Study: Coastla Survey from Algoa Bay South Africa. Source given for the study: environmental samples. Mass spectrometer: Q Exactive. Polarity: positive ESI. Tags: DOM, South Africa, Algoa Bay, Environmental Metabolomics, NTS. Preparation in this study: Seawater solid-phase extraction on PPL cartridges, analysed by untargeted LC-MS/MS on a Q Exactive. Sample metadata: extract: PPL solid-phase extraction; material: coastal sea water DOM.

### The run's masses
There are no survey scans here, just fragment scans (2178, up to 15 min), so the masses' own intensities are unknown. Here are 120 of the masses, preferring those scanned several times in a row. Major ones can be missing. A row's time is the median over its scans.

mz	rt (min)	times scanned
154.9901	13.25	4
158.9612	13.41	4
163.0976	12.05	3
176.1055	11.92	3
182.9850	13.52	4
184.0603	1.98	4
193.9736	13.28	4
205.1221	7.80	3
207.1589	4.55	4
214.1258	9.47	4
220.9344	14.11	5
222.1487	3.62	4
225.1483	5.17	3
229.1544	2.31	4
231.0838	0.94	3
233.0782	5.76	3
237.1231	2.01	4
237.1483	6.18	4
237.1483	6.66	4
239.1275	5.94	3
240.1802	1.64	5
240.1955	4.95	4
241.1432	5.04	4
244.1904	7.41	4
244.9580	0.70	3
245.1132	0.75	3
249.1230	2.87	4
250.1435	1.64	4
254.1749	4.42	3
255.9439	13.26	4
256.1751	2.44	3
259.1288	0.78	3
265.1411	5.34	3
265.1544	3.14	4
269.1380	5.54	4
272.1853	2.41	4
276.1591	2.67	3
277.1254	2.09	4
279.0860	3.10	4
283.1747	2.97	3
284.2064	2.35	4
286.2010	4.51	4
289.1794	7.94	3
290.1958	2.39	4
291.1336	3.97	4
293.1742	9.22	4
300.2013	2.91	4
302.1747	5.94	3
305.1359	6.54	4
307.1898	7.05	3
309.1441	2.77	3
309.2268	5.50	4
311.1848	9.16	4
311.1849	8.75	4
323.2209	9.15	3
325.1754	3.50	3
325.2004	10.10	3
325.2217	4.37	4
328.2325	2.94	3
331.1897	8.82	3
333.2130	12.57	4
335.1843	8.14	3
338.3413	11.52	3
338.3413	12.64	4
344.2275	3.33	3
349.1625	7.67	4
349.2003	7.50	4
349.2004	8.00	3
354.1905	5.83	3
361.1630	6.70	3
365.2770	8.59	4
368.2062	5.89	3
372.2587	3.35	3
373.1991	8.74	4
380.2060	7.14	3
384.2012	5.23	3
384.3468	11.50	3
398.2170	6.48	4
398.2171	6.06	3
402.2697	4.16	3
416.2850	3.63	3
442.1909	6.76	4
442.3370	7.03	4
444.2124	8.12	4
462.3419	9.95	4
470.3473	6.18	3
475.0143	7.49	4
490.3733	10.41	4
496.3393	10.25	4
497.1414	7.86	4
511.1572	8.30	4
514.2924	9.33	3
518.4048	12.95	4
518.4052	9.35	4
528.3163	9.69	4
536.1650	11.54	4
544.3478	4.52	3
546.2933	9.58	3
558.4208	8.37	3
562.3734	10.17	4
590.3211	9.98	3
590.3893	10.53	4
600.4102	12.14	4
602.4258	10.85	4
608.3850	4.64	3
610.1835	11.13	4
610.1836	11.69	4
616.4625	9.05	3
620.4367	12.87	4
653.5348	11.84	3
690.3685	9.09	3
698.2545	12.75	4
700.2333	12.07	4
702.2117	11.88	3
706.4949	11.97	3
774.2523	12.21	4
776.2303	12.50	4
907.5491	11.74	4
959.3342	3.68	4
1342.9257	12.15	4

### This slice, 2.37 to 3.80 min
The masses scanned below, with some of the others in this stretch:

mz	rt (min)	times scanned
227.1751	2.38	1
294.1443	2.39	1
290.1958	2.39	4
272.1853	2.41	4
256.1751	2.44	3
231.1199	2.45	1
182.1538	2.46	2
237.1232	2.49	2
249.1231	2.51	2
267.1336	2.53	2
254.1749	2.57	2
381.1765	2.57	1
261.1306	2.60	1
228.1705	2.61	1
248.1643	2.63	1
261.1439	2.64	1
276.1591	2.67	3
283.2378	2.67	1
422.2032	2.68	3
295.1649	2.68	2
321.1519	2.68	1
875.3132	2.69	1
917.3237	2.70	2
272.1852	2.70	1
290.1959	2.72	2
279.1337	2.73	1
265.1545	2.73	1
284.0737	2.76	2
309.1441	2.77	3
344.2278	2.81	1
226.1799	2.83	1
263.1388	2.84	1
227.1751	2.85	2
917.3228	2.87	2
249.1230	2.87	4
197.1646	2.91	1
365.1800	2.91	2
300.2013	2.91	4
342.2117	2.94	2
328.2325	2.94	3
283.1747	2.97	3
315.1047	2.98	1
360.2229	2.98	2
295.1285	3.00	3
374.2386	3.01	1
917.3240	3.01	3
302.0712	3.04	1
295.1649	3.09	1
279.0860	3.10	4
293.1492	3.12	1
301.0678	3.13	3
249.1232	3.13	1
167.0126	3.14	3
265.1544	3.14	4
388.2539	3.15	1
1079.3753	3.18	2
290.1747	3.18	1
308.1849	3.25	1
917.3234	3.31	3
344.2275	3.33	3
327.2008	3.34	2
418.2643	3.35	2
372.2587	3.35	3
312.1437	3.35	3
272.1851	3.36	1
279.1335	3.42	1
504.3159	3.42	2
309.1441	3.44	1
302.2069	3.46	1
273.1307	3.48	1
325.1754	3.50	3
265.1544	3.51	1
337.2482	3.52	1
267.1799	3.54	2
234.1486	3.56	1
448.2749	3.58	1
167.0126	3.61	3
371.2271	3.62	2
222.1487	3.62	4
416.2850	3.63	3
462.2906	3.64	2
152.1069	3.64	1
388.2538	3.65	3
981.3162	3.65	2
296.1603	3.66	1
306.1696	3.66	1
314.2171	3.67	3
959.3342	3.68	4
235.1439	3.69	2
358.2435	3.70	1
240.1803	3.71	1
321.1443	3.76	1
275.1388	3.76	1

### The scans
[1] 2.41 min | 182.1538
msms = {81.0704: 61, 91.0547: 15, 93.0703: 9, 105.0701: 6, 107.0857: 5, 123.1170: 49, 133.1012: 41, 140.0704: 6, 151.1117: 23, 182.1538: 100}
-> Composition C11H20NO+; not identified further. Estimated probability 1.00.
Annotated peaks:
182.1538 = C11H20NO+ precursor
151.1117 = C10H15O+
133.1012 = C10H13+
123.1170 = C9H15+
107.0857 = C8H11+
105.0701 = C8H9+
93.0703 = C7H9+
91.0547 = C7H7+
81.0704 = C6H9+

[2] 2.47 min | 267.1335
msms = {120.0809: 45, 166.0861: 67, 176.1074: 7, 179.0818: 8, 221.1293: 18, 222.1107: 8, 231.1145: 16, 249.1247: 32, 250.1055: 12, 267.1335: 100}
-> C13H19N2O4+; most likely C13H18N2O4 as [M+H]+. No structure assigned. Estimated probability 0.95. Likely class: Carboxylic acids and derivatives.
Annotated peaks:
267.1335 = C13H19N2O4+ precursor
249.1247 = C13H17N2O3+
221.1293 = C12H17N2O2+
179.0818 = C9H11N2O2+
176.1074 = C11H14NO+
166.0861 = C9H12NO2+
120.0809 = C8H10N+

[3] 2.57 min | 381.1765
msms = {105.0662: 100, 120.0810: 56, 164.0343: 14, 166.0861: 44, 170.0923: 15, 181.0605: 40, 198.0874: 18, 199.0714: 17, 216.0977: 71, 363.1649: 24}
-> [M+H]+ of C17H24N4O6; a weak lead is Ser-Gln-Phe, NC(=O)CCC(NC(=O)C(N)CO)C(=O)NC(Cc1ccccc1)C(=O)O or something close to it. Estimated probability 0.70. Likely class: Polypeptides.
Annotated peaks:
216.0977 = C8H14N3O4+
199.0714 = C8H11N2O4+
198.0874 = C8H12N3O3+
181.0605 = C8H9N2O3+
170.0923 = C7H12N3O2+
166.0861 = C9H12NO2+
164.0343 = C8H6NO3+
120.0810 = C8H10N+
105.0662 = C3H9N2O2+

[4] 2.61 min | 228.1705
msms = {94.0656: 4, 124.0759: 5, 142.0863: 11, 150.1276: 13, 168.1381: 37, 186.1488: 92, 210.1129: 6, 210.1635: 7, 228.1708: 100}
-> Best ion formula, uncertain: C11H22N3O2+. Estimated probability 0.80.
Annotated peaks:
228.1708 = C11H22N3O2+ precursor
186.1488 = C10H20NO2+
168.1381 = C10H18NO+
150.1276 = C10H16N+
142.0863 = C7H12NO2+
124.0759 = C7H10NO+
94.0656 = C6H8N+

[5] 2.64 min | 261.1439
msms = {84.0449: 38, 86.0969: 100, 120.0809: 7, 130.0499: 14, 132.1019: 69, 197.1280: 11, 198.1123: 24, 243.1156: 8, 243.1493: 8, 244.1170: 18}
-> C11H21N2O5+; most likely C11H20N2O5 as [M+H]+. No structure assigned. Estimated probability 0.95. Likely class: Carboxylic acids and derivatives.
Annotated peaks:
198.1123 = C10H16NO3+
197.1280 = C10H17N2O2+
132.1019 = C6H14NO2+
130.0499 = C5H8NO3+
120.0809 = C8H10N+
86.0969 = C5H12N+
84.0449 = C4H6NO+

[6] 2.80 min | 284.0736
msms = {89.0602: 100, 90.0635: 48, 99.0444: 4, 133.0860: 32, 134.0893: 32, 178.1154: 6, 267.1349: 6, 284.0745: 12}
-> Low-mass fragments fit 133.0860 C6H13O3+, 89.0602 C4H9O2+. Possible markers: 133.0860 (polyethylene glycol unit), 89.0602 (polyethylene glycol unit).

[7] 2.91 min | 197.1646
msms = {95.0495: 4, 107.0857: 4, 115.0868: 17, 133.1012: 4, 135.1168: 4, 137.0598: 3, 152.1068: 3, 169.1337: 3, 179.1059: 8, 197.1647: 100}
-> Best ion formula, uncertain: C11H21N2O+. Estimated probability 0.79.
Annotated peaks:
197.1647 = C11H21N2O+ precursor
169.1337 = C9H17N2O+
152.1068 = C9H14NO+
135.1168 = C10H15+
133.1012 = C10H13+
115.0868 = C5H11N2O+
107.0857 = C8H11+
95.0495 = C6H7O+

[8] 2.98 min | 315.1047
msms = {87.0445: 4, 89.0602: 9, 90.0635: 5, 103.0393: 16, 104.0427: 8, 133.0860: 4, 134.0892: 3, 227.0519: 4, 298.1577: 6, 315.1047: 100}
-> Low-mass fragments fit 133.0860 C6H13O3+, 103.0393 C4H7O3+, 89.0602 C4H9O2+, 87.0445 C4H7O2+. Possible markers: 133.0860 (polyethylene glycol unit), 89.0602 (polyethylene glycol unit).

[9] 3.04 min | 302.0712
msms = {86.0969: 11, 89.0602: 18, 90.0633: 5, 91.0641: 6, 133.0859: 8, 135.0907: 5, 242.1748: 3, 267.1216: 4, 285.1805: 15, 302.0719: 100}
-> Low-mass fragments fit 133.0859 C6H13O3+, 89.0602 C4H9O2+, 86.0969 C5H12N+. Possible markers: 133.0859 (polyethylene glycol unit), 89.0602 (polyethylene glycol unit), 86.0969 (leucine or isoleucine immonium).

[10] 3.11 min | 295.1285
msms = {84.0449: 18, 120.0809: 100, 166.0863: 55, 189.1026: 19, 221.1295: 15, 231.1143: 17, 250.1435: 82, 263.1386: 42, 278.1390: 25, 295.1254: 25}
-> [M+H]+ of C14H18N2O5, probably Glutamylphenylalanine, NC(CCC(=O)NC(Cc1ccccc1)C(=O)O)C(=O)O. Estimated probability 0.78. Likely class: Carboxylic acids and derivatives.
Structure candidates for C14H18N2O5 [M+H]+, most likely first:
Glutamylphenylalanine, NC(CCC(=O)NC(Cc1ccccc1)C(=O)O)C(=O)O, p=78%
something else, p=22%
Annotated peaks:
221.1295 = C12H17N2O2+
189.1026 = C11H13N2O+
166.0863 = C9H12NO2+ from *NC(Cc1ccccc1)C(=O)O
120.0809 = C8H10N+ phenylalanine immonium
84.0449 = C4H6NO+

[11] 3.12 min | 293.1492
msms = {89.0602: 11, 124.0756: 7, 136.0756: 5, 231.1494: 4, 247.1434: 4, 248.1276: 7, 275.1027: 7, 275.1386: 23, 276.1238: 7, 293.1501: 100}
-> Composition C15H21N2O4+; not identified further. Estimated probability 0.99.
Annotated peaks:
293.1501 = C15H21N2O4+ precursor
276.1238 = C15H18NO4+
231.1494 = C14H19N2O+
136.0756 = C8H10NO+
124.0756 = C7H10NO+

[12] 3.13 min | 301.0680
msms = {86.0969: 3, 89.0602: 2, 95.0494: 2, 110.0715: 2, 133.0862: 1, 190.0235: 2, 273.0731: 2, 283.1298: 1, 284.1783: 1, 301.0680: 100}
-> Mass differences fit CO to 273.0731. Low-mass fragments fit 133.0862 C6H13O3+, 110.0715 C5H8N3+, 95.0494 C6H7O+, 89.0602 C4H9O2+, 86.0969 C5H12N+. Possible markers: 133.0862 (polyethylene glycol unit), 110.0715 (histidine immonium), 89.0602 (polyethylene glycol unit).

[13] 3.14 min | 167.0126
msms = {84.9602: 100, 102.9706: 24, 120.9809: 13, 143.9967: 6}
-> Reads as inorganic or metal-containing ion. Estimated probability 0.80.

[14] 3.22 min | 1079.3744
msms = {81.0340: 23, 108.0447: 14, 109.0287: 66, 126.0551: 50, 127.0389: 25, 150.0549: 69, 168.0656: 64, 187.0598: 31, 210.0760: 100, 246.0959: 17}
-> Low-mass fragments fit 168.0656 C8H10NO3+, 127.0389 C6H7O3+, 126.0551 C6H8NO2+, 109.0287 C6H5O2+, 108.0447 C6H6NO+, 81.0340 C5H5O+.

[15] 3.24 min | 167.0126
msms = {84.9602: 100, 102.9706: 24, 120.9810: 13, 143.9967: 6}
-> Reads as inorganic or metal-containing ion. Estimated probability 0.80.

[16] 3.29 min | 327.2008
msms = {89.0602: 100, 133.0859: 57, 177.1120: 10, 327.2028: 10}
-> Best structure, with high confidence: heptaethylene glycol, OCCOCCOCCOCCOCCOCCOCCO (C14H30O8, [M+H]+). Estimated probability 0.98. Likely class: Organooxygen compounds.
Structure candidates for C14H30O8 [M+H]+, most likely first:
heptaethylene glycol, OCCOCCOCCOCCOCCOCCOCCO, p=98%
something else, p=2%
Annotated peaks:
327.2028 = C14H31O8+ precursor
177.1120 = C8H17O4+ from *CCOCCOCCOCCO
133.0859 = C6H13O3+ from *CCOCCOCCO
89.0602 = C4H9O2+ from *CCOCCO

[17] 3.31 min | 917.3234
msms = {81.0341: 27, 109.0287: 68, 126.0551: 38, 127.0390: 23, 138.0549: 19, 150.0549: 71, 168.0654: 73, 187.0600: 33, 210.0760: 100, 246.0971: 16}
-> C36H57N2O25+; most likely C36H56N2O25 as [M+H]+. No structure assigned. Estimated probability 0.71.
Annotated peaks:
246.0971 = C10H16NO6+
210.0760 = C10H12NO4+
187.0600 = C8H11O5+
168.0654 = C8H10NO3+
150.0549 = C8H8NO2+
138.0549 = C7H8NO2+
127.0390 = C6H7O3+
126.0551 = C6H8NO2+
109.0287 = C6H5O2+
81.0341 = C5H5O+

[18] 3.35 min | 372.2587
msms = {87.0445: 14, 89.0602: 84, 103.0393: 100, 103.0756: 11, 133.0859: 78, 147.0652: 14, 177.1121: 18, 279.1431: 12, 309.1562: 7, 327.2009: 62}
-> C16H38NO8+; most likely C16H34O8 as [M+NH4]+. No structure assigned. Estimated probability 0.82.
Structure candidates for C16H34O8 [M+NH4]+, most likely first:
CCOCCOCCOCCOCCOCCOCCOCCO, p=13%
something else, p=87%
Annotated peaks:
177.1121 = C8H17O4+
147.0652 = C6H11O4+
133.0859 = C6H13O3+
103.0756 = C5H11O2+
103.0393 = C4H7O3+
89.0602 = C4H9O2+
87.0445 = C4H7O2+

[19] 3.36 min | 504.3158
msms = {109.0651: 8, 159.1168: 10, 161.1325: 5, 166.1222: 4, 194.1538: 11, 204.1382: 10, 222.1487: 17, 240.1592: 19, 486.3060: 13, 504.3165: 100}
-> Level 4: C25H45NO9 | [M+H]+.
Annotated peaks:
504.3165 = C25H46NO9+ precursor
486.3060 = C25H44NO8+
240.1592 = C13H22NO3+
222.1487 = C13H20NO2+
204.1382 = C13H18NO+
194.1538 = C12H20NO+
166.1222 = C10H16NO+
161.1325 = C12H17+
159.1168 = C12H15+
109.0651 = C7H9O+

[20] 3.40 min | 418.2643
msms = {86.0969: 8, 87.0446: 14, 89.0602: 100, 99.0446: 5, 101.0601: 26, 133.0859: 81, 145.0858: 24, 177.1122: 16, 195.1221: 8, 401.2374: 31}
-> C17H40NO10+; most likely C17H36O10 as [M+NH4]+. No structure assigned. Estimated probability 0.97. Likely class: Glycerolipids.
Structure candidates for C17H36O10 [M+NH4]+, most likely first:
OCCOCCOCCOCCOCCOCC(O)COCCOCCO (in silico), p=8%
OCCOCCOCCOCCOCC(O)COCCOCCOCCO (in silico), p=7%
something else, p=85%
Annotated peaks:
177.1122 = C8H17O4+
145.0858 = C7H13O3+
133.0859 = C6H13O3+
101.0601 = C5H9O2+
99.0446 = C5H7O2+
89.0602 = C4H9O2+
87.0446 = C4H7O2+

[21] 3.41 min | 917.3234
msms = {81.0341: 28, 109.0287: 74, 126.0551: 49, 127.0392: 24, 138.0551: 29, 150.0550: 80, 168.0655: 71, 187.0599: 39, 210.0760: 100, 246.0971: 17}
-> Best ion formula, uncertain: C36H57N2O25+. Estimated probability 0.71.
Annotated peaks:
246.0971 = C10H16NO6+
210.0760 = C10H12NO4+
187.0599 = C8H11O5+
168.0655 = C8H10NO3+
150.0550 = C8H8NO2+
138.0551 = C7H8NO2+
127.0392 = C6H7O3+
126.0551 = C6H8NO2+
109.0287 = C6H5O2+
81.0341 = C5H5O+

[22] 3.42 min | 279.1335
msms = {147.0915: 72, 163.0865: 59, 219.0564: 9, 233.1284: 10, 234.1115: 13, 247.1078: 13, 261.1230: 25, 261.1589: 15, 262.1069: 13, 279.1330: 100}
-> Composition C14H19N2O4+; not identified further. Estimated probability 0.91.
Annotated peaks:
279.1330 = C14H19N2O4+ precursor
261.1230 = C14H17N2O3+
247.1078 = C13H15N2O3+
233.1284 = C13H17N2O2+
163.0865 = C9H11N2O+
147.0915 = C9H11N2+

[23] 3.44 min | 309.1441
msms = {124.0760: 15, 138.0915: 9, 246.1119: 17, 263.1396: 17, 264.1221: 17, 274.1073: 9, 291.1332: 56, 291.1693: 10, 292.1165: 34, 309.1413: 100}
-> Mass differences fit H2O + NH3 to 274.1073, CH2O2 to 263.1396. Low-mass fragments fit 138.0915 C8H12NO+, 124.0760 C7H10NO+.

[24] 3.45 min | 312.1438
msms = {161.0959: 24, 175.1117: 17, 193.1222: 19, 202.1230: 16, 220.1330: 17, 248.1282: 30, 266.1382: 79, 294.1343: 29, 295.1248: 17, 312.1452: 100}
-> Tentatively Domoic acid, CC(=CC=CC(C)C(=O)O)C1CNC(C(=O)O)C1CC(=O)O (C15H21NO6, [M+H]+). Estimated probability 0.53. Likely class: Carboxylic acids and derivatives.
Structure candidates for C15H21NO6 [M+H]+, most likely first:
Domoic acid, CC(=CC=CC(C)C(=O)O)C1CNC(C(=O)O)C1CC(=O)O, p=53%
something else, p=47%
Annotated peaks:
312.1452 = C15H22NO6+ precursor
294.1343 = C15H20NO5+
248.1282 = C14H18NO3+
220.1330 = C13H18NO2+
202.1230 = C13H16NO+
193.1222 = C12H17O2+
175.1117 = C12H15O+
161.0959 = C11H13O+

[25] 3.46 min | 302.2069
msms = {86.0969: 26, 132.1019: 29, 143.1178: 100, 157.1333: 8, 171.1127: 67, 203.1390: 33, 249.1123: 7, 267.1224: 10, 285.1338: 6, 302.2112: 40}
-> C14H28N3O4+; most likely C14H27N3O4 as [M+H]+. No structure assigned. Estimated probability 0.95.
Structure candidates for C14H27N3O4 [M+H]+, most likely first:
Ala-Val-Leu, CC(C)CC(NC(=O)C(NC(=O)C(C)N)C(C)C)C(=O)O, p=9%
Ala-Val-Ile, CCC(C)C(NC(=O)C(NC(=O)C(C)N)C(C)C)C(=O)O, p=6%
something else, p=85%
Annotated peaks:
302.2112 = C14H28N3O4+ precursor
203.1390 = C9H19N2O3+
171.1127 = C8H15N2O2+
157.1333 = C8H17N2O+
143.1178 = C7H15N2O+
132.1019 = C6H14NO2+
86.0969 = C5H12N+

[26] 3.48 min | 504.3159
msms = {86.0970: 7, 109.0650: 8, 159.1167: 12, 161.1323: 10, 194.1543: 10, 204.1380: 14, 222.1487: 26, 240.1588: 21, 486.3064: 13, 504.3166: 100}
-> Mass differences fit H2O to 486.3064. Low-mass fragments fit 161.1323 C12H17+, 159.1167 C12H15+, 109.0650 C7H9O+, 86.0970 C5H12N+.

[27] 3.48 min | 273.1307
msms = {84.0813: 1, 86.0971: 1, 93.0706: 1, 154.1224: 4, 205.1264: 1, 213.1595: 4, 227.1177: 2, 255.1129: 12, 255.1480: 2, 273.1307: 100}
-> Low-mass fragments fit 93.0706 C7H9+, 84.0813 C5H10N+.

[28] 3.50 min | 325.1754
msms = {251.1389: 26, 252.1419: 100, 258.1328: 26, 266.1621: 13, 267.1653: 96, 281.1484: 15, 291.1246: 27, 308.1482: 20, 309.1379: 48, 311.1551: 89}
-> Best ion formula, uncertain: C16H25N2O5+. A better scan would help confirm this. Some main peaks are unassigned, so the spectrum may be mixed.

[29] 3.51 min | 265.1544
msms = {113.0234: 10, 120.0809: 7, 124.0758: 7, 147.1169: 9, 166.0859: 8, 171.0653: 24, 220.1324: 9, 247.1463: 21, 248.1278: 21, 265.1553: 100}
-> Best ion formula, uncertain: C14H21N2O3+. Estimated probability 0.65.
Annotated peaks:
265.1553 = C14H21N2O3+ precursor
248.1278 = C14H18NO3+
166.0859 = C9H12NO2+
147.1169 = C11H15+
124.0758 = C7H10NO+
120.0809 = C8H10N+
113.0234 = C5H5O3+

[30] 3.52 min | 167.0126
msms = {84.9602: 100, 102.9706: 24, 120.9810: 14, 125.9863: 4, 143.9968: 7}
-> Reads as inorganic or metal-containing ion. Estimated probability 0.80.

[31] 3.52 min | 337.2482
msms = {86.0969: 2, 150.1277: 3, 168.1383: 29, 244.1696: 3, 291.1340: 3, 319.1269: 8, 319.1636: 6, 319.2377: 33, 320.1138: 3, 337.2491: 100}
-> Composition C19H33N2O3+; not identified further. Estimated probability 0.99.
Annotated peaks:
337.2491 = C19H33N2O3+ precursor
319.2377 = C19H31N2O2+
244.1696 = C16H22NO+
168.1383 = C10H18NO+
150.1277 = C10H16N+
86.0969 = C5H12N+

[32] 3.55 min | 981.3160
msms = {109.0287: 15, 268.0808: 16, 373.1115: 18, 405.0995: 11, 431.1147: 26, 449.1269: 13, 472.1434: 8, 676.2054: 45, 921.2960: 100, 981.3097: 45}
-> Mass differences fit C2H4O2 to 921.2960. Low-mass fragments fit 109.0287 C6H5O2+.

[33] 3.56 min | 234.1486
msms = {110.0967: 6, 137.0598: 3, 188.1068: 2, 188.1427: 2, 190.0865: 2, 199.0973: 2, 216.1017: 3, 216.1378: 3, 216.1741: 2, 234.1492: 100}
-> Composition C14H20NO2+; not identified further. Estimated probability 0.97.
Annotated peaks:
234.1492 = C14H20NO2+ precursor
216.1378 = C14H18NO+
190.0865 = C11H12NO2+
188.1068 = C12H14NO+
137.0598 = C8H9O2+
110.0967 = C7H12N+

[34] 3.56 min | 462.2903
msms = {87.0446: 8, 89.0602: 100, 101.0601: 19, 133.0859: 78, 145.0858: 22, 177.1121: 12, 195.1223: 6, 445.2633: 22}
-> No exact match. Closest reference: undecaethylene glycol, OCCOCCOCCOCCOCCOCCOCCOCCOCCOCCOCCO ([M+NH4]+ 520.3328), shifted by -58.0419 (-C3H6O). (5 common, 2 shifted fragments) That gives C19H40O11 ([M+NH4]+). The scaffold is a hypothesis.
Annotated peaks:
177.1121 = C8H17O4+
133.0859 = C6H13O3+
89.0602 = C4H9O2+
87.0446 = C4H7O2+

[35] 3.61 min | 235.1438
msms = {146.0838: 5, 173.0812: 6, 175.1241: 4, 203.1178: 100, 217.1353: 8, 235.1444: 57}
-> C13H19N2O2+; most likely C13H18N2O2 as [M+H]+. No structure assigned. Estimated probability 0.71.
Annotated peaks:
235.1444 = C13H19N2O2+ precursor
203.1178 = C12H15N2O+
175.1241 = C11H15N2+

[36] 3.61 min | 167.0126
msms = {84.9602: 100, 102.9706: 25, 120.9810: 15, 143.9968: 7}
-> Reads as inorganic or metal-containing ion. Estimated probability 0.80.

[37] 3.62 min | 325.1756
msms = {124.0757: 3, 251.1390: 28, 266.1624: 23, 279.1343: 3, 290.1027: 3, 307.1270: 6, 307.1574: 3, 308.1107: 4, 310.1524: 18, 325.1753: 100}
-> Best ion formula, uncertain: C16H25N2O5+. Estimated probability 0.69.
Annotated peaks:
325.1753 = C16H25N2O5+ precursor
310.1524 = C15H22N2O5+•
279.1343 = C14H19N2O4+
266.1624 = C14H22N2O3+•
251.1390 = C13H19N2O3+
124.0757 = C7H10NO+

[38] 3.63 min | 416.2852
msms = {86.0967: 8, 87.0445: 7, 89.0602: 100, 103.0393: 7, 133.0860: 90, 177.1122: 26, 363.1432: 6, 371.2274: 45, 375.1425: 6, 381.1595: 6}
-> C18H42NO9+; most likely C18H38O9 as [M+NH4]+. No structure assigned. Estimated probability 0.81. Likely class: Organooxygen compounds.
Structure candidates for C18H38O9 [M+NH4]+, most likely first:
3,6,9,12,15,18,21,24-octaoxahexacosan-1-ol, CCOCCOCCOCCOCCOCCOCCOCCOCCO, p=41%
something else, p=59%
Annotated peaks:
371.2274 = C16H35O9+
177.1122 = C8H17O4+
133.0860 = C6H13O3+
103.0393 = C4H7O3+
89.0602 = C4H9O2+
87.0445 = C4H7O2+

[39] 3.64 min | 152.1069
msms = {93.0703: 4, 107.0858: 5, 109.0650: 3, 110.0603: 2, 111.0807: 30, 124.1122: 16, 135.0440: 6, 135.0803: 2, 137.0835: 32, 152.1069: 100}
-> Composition C9H14NO+; not identified further. Estimated probability 1.00.
Annotated peaks:
152.1069 = C9H14NO+ precursor
137.0835 = C8H11NO+•
135.0803 = C9H11O+
124.1122 = C8H14N+
111.0807 = C7H11O+
110.0603 = C6H8NO+
109.0650 = C7H9O+
107.0858 = C8H11+
93.0703 = C7H9+

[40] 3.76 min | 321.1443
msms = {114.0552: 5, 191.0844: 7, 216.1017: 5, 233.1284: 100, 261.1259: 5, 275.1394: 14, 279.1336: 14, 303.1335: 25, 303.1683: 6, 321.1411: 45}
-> Composition C16H21N2O5+; not identified further. Estimated probability 0.99.
Annotated peaks:
279.1336 = C14H19N2O4+
275.1394 = C15H19N2O3+
233.1284 = C13H17N2O2+
216.1017 = C13H14NO2+
114.0552 = C5H8NO2+

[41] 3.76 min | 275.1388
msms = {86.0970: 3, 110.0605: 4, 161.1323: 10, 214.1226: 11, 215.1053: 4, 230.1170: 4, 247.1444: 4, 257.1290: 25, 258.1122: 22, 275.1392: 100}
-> Composition C15H19N2O3+; not identified further. Estimated probability 0.99.
Annotated peaks:
275.1392 = C15H19N2O3+ precursor
258.1122 = C15H16NO3+
257.1290 = C15H17N2O2+
247.1444 = C14H19N2O2+
214.1226 = C14H16NO+
161.1323 = C12H17+
110.0605 = C6H8NO+
86.0970 = C5H12N+

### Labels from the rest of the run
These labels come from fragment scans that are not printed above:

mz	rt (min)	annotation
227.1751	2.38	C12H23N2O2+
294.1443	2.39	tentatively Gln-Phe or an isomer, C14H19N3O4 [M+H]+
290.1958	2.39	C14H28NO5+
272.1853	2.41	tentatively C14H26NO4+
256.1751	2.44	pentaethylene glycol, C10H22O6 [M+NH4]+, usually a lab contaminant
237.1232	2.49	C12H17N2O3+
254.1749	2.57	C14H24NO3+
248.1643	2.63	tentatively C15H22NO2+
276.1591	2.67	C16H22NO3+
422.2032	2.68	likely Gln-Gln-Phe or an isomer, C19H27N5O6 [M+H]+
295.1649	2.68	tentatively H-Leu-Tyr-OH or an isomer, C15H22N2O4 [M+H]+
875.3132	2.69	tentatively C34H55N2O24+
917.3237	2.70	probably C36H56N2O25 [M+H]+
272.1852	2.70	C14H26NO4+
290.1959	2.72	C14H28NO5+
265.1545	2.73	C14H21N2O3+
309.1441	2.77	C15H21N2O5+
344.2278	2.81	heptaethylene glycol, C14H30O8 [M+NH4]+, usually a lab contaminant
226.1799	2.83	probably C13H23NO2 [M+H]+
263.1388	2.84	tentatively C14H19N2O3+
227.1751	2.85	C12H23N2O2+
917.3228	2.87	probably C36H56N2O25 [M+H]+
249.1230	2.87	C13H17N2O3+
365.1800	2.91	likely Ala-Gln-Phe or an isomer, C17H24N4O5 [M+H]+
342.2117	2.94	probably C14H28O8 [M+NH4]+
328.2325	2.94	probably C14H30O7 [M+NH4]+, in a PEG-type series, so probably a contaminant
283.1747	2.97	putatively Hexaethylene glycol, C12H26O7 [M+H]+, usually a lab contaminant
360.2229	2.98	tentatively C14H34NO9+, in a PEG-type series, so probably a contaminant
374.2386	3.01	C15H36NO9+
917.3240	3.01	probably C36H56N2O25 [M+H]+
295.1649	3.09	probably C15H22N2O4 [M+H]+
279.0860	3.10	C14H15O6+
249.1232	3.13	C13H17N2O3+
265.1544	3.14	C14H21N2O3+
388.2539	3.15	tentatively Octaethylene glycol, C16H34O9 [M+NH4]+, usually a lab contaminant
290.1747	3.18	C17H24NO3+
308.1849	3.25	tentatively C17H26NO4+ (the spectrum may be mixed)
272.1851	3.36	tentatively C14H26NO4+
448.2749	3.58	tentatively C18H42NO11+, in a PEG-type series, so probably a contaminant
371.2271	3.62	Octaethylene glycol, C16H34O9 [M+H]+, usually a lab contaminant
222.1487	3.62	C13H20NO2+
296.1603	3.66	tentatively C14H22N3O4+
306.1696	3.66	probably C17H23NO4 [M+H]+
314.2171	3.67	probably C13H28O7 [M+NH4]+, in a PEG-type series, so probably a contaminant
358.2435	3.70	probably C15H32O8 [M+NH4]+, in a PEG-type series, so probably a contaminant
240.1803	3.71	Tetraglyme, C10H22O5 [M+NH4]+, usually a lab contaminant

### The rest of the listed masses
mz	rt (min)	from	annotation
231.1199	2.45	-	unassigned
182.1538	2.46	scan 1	C11H20NO+
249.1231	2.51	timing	probably [M+H-H2O]+ of the molecule that gives 267.1336 (C13H18N2O4)
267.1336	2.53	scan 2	probably C13H18N2O4 [M+H]+
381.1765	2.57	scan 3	tentatively Ser-Gln-Phe or an isomer, C17H24N4O6 [M+H]+
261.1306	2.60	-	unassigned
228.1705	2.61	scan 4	tentatively C11H22N3O2+
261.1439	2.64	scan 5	probably C11H20N2O5 [M+H]+
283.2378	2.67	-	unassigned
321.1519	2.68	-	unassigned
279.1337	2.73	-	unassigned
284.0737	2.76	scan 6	unassigned
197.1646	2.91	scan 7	tentatively C11H21N2O+
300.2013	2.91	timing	probably [M+NH4]+ of the molecule that gives 283.1747 (putatively Hexaethylene glycol), usually a lab contaminant
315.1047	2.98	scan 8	unassigned
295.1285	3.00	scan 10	likely Glutamylphenylalanine, C14H18N2O5 [M+H]+
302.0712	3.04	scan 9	unassigned
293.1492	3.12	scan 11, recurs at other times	C15H21N2O4+ (perhaps background, or a peak's tail)
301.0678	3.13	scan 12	unassigned
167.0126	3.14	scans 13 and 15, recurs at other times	probably an inorganic or metal-containing ion (perhaps background, or a peak's tail)
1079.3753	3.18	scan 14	unassigned
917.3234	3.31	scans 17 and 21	probably C36H56N2O25 [M+H]+
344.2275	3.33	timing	probably [M+NH4]+ of the molecule that gives 327.2008 (heptaethylene glycol), usually a lab contaminant
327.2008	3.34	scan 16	heptaethylene glycol, C14H30O8 [M+H]+, usually a lab contaminant
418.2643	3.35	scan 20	probably C17H36O10 [M+NH4]+
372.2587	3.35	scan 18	probably C16H34O8 [M+NH4]+, in a PEG-type series, so probably a contaminant
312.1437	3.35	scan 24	tentatively Domoic acid, C15H21NO6 [M+H]+
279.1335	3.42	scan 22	C14H19N2O4+
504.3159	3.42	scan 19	probably C25H45NO9 [M+H]+
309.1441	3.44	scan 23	unassigned
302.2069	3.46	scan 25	probably C14H27N3O4 [M+H]+
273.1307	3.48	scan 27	unassigned
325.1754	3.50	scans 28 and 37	tentatively C16H25N2O5+ (the spectrum may be mixed)
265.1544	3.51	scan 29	tentatively C14H21N2O3+
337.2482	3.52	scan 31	C19H33N2O3+
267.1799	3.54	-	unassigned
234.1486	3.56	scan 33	C14H20NO2+
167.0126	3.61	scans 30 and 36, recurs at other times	probably an inorganic or metal-containing ion (perhaps background, or a peak's tail)
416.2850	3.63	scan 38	probably C18H38O9 [M+NH4]+, in a PEG-type series, so probably a contaminant
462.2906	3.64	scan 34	probably C19H40O11 [M+NH4]+
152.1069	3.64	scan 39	C9H14NO+
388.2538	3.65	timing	probably [M+NH4]+ of the molecule that gives 371.2271 (Octaethylene glycol), usually a lab contaminant
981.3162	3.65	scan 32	unassigned
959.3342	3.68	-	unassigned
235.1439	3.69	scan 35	probably C13H18N2O2 [M+H]+
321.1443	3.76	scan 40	C16H21N2O5+
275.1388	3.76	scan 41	C15H19N2O3+

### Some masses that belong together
- At 2.53 min, 2 masses probably come from one molecule, C13H18N2O4: 267.1336 [M+H]+ and 249.1231 [M+H-H2O]+.
- At 2.97 min, 2 masses probably come from one molecule, putatively Hexaethylene glycol (C12H26O7), usually a lab contaminant: 283.1747 [M+H]+ and 300.2013 [M+NH4]+.
- At 3.34 min, 2 masses probably come from one molecule, heptaethylene glycol (C14H30O8), usually a lab contaminant: 327.2008 [M+H]+ and 344.2275 [M+NH4]+.
- At 3.62 min, 2 masses probably come from one molecule, Octaethylene glycol (C16H34O9), usually a lab contaminant: 371.2271 [M+H]+ and 388.2538 [M+NH4]+.